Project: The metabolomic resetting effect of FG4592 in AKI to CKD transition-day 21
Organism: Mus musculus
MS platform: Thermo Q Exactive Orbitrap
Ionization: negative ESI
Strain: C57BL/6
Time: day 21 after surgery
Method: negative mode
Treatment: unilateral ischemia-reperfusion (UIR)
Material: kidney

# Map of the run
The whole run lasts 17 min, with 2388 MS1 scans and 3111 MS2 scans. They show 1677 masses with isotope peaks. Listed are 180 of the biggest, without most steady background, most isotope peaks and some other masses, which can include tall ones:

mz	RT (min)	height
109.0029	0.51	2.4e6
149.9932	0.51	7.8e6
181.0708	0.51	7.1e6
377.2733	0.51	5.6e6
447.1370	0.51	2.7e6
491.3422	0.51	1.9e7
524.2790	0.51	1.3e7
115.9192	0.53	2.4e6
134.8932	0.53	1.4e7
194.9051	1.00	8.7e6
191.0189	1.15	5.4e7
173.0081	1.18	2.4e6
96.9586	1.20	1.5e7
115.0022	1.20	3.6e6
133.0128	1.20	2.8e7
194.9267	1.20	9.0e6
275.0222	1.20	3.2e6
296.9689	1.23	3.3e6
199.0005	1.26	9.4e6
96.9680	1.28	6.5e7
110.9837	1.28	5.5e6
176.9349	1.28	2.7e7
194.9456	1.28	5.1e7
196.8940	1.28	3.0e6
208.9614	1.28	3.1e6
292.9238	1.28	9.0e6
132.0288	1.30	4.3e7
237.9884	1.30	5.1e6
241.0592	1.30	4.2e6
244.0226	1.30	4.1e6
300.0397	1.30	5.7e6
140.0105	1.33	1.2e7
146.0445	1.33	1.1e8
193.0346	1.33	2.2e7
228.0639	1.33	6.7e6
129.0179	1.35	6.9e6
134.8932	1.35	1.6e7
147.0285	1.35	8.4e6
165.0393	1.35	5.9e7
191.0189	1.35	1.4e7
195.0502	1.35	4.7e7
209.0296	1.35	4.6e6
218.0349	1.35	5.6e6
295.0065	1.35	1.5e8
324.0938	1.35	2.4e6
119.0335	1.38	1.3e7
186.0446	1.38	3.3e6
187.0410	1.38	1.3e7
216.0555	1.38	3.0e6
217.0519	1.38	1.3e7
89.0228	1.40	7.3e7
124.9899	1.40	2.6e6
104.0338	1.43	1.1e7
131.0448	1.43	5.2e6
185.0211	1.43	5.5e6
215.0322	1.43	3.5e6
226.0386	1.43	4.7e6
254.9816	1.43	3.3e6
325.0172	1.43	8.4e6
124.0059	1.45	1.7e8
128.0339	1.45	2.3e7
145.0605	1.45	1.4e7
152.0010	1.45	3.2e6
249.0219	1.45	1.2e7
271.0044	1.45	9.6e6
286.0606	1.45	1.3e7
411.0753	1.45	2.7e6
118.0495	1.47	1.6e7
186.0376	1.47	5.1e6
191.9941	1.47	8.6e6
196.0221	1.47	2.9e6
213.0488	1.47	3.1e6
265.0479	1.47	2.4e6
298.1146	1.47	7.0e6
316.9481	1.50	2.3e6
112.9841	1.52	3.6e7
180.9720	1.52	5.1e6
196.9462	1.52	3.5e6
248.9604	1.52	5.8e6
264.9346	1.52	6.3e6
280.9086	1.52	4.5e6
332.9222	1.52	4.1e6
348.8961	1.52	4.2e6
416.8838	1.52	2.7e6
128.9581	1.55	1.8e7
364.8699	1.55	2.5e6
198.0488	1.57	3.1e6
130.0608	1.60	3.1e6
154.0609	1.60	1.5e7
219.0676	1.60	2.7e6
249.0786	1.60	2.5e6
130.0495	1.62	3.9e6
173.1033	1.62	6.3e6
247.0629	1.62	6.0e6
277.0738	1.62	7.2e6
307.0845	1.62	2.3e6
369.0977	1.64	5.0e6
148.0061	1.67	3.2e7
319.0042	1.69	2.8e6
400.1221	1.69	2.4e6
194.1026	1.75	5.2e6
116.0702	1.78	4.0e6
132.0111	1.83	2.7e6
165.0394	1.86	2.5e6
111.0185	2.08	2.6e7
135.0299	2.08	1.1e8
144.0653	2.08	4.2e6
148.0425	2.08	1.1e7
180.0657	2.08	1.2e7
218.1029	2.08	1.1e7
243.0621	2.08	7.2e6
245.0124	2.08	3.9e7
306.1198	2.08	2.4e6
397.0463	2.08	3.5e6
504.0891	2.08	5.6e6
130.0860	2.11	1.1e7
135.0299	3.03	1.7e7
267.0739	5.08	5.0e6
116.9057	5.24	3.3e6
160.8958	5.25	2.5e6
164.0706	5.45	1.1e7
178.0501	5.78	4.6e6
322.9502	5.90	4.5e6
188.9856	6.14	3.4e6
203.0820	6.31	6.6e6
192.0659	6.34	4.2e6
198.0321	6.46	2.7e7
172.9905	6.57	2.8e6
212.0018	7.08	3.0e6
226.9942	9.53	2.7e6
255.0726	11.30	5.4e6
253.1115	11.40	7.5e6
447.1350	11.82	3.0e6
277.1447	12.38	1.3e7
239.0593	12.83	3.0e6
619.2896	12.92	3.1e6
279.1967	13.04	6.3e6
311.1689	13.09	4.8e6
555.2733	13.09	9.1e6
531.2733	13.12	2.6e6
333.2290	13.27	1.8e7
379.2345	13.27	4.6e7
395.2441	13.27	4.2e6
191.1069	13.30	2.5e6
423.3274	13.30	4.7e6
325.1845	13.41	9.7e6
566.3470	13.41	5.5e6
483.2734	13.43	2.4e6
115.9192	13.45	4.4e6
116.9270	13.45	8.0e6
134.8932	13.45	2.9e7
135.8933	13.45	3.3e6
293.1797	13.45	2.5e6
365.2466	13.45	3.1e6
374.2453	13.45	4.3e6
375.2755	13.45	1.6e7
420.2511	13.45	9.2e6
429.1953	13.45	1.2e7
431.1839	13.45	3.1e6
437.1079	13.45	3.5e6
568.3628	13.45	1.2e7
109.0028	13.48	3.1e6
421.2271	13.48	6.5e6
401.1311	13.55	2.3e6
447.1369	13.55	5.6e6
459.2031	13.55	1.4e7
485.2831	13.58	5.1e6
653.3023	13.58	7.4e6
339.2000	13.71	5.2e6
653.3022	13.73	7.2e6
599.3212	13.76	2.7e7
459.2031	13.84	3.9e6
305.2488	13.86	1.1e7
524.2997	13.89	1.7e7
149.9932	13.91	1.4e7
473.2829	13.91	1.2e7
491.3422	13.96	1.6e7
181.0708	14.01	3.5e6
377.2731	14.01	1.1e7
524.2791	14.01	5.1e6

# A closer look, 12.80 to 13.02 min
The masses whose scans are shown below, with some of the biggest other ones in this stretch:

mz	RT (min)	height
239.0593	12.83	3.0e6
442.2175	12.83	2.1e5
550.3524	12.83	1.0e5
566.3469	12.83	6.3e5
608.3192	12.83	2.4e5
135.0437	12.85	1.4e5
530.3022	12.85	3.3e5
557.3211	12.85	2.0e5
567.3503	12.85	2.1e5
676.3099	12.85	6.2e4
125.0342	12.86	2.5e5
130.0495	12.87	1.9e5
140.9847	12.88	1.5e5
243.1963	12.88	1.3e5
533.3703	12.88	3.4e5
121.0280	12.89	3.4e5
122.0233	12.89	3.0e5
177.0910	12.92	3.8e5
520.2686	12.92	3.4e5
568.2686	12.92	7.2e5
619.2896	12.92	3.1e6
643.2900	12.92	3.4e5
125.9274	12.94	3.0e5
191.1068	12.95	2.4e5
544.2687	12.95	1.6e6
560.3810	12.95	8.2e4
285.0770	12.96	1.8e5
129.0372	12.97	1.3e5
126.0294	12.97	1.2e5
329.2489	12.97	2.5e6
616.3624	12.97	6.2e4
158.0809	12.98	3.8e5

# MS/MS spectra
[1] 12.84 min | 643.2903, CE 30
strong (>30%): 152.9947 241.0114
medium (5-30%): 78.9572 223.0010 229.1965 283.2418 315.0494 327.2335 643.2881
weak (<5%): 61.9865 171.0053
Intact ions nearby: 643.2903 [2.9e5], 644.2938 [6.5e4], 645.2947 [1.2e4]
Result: Lipid LPI 22:6 (C31H49O12P, [M-H]-), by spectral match. Class: lysophosphatidylinositol.

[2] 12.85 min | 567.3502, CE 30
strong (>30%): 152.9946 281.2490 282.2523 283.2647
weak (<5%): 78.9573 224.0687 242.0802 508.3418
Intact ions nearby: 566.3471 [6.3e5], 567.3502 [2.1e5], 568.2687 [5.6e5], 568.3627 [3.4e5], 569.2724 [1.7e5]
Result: Ion formula probably C27H53NO9P-. The selected precursor is its M+1 isotope peak.

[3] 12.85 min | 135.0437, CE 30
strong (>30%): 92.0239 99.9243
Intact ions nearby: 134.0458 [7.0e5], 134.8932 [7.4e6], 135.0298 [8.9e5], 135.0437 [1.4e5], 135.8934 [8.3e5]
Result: Ion C8H7O2-, likely [M-H]- of C8H8O2; structure open. The spectrum may be mixed.

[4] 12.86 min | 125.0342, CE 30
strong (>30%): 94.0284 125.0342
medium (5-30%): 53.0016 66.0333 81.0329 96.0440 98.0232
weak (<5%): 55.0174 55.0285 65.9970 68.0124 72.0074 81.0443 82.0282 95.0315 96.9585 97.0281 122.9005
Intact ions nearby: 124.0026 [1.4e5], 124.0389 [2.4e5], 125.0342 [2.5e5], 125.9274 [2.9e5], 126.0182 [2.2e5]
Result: Losses from the precursor: HCN to 98.0232, HNCO to 82.0282. Ion C5H5N2O2-, likely [M-H]- of C5H6N2O2; structure open.

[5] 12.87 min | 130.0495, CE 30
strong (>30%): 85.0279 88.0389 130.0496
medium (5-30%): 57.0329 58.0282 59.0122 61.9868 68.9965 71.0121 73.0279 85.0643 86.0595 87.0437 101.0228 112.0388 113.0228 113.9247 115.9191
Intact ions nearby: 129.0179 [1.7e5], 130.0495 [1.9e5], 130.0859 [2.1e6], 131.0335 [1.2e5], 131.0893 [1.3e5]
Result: Composition C5H8NO3-; not identified further. Estimated probability 0.91.

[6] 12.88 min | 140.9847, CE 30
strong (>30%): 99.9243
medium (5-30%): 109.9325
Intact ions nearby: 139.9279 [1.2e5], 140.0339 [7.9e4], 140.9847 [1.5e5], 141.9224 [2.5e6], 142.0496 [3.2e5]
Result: Reads as inorganic or metal-containing ion. Estimated probability 0.80.

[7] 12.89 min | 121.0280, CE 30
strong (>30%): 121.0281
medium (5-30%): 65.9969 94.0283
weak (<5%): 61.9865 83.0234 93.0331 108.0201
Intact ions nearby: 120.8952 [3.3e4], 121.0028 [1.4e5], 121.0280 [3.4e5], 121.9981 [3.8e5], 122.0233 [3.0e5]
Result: Ion formula probably C7H5O2-.

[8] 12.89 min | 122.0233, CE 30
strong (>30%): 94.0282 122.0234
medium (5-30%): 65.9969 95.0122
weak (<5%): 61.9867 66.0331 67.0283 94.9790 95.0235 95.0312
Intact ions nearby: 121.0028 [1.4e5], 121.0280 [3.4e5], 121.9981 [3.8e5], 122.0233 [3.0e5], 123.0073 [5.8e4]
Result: Losses from the precursor: CO to 94.0282. Ion C6H4NO2-, likely [M-H]- of C6H5NO2; structure open. Estimated probability 0.88. The spectrum may be mixed.

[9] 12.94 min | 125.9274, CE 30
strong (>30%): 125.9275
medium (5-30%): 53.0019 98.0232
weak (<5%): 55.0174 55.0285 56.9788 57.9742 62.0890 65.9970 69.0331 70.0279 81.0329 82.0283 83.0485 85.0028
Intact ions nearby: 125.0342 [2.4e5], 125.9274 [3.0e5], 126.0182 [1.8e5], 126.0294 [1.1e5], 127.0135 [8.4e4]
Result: Not annotated. The spectrum may be mixed.

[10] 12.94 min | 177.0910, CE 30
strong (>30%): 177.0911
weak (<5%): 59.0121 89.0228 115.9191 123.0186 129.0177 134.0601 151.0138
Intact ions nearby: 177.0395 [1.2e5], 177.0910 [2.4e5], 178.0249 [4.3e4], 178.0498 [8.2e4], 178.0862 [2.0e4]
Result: Ion formula probably C11H13O2-.

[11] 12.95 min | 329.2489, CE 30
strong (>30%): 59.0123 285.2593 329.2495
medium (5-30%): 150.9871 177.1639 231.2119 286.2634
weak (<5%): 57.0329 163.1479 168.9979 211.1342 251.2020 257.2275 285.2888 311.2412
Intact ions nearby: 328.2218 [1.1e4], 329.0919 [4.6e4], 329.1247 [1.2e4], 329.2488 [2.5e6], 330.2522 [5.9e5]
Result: Losses from the precursor: CO2 to 285.2593. By mass alone: 59.0123 C2H3O2-.

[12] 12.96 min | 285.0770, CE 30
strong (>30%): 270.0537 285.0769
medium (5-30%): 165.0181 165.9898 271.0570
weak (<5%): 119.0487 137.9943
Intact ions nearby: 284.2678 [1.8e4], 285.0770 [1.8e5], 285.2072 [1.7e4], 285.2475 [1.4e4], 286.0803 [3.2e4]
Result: Reads as iron adduct ion (FeC13H20NONa-). Estimated probability 0.64.

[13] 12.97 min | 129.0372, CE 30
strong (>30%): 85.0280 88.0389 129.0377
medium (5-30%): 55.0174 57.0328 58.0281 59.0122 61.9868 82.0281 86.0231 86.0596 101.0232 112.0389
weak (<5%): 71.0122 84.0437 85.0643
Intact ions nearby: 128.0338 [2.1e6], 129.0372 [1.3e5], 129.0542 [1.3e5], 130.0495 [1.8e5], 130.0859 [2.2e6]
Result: By mass alone: 57.0328 C3H5O-, 55.0174 C3H3O-. The spectrum may be mixed.

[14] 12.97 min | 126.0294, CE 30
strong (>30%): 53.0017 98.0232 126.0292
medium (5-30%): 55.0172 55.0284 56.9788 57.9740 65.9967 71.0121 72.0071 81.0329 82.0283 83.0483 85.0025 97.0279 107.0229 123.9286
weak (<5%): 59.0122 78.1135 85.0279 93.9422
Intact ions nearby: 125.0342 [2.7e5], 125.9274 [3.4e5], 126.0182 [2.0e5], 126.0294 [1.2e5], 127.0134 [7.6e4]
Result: Ion C4H4N3O2-, likely [M-H]- of C4H5N3O2; structure open. Estimated probability 0.71. The spectrum may be mixed.
Possible structures for C4H5N3O2 [M-H]- (probability): 6-Azathymine, Cc1n[nH]c(=O)[nH]c1=O 21%; not listed 79%

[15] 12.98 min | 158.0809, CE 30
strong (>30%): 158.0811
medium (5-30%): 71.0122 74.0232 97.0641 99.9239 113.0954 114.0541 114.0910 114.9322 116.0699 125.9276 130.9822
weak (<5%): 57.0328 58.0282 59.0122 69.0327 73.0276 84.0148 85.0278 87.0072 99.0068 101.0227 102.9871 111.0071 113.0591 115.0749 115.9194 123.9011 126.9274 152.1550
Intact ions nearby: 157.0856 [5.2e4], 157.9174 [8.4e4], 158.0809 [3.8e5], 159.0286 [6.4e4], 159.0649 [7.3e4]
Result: Losses from the precursor: C2H2O to 116.0699, HNCO to 115.0749, CO2 to 114.0910, CH3NO to 113.0591. Ion formula probably C7H12NO3-. Estimated probability 0.50.

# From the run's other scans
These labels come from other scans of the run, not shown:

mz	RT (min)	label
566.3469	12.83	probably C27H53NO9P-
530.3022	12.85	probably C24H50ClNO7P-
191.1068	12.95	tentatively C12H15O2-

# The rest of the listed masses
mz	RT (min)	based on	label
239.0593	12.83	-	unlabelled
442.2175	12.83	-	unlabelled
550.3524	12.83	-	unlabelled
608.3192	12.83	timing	probably [M+CF3COO]- of the molecule that gives 530.3022 (C24H50NO7P)
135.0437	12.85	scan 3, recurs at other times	probably C8H8O2 [M-H]- (the spectrum may be mixed) (perhaps background, or a peak's tail)
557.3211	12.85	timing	probably [M+NO3]- of the molecule that gives 530.3022 (C24H50NO7P)
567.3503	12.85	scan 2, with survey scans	probably an isotope peak of 566.3469
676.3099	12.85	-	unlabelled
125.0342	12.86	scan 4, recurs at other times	probably C5H6N2O2 [M-H]- (perhaps background, or a peak's tail)
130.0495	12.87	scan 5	C5H8NO3-
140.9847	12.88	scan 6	probably an inorganic or metal-containing ion
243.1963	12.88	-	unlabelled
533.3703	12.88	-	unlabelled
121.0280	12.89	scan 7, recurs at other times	tentatively C7H5O2- (perhaps background, or a peak's tail)
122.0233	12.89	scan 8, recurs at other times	probably C6H5NO2 [M-H]- (the spectrum may be mixed) (perhaps background, or a peak's tail)
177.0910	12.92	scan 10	tentatively C11H13O2-
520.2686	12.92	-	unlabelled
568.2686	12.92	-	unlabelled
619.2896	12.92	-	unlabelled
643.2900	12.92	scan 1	putatively LPI 22:6, C31H49O12P [M-H]-
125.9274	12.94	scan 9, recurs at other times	unlabelled (perhaps background, or a peak's tail)
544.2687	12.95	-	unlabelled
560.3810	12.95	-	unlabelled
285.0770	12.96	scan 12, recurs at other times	probably an iron adduct ion (perhaps background, or a peak's tail)
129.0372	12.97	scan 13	unlabelled
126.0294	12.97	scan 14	probably C4H5N3O2 [M-H]- (the spectrum may be mixed)
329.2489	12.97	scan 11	unlabelled
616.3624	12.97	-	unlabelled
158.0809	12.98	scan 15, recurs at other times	tentatively C7H12NO3- (perhaps background, or a peak's tail)

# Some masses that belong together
- At 12.85 min, 3 masses probably come from one molecule, C24H50NO7P: 530.3022 [M+Cl]-, 557.3211 [M+NO3]- and 608.3192 [M+CF3COO]-.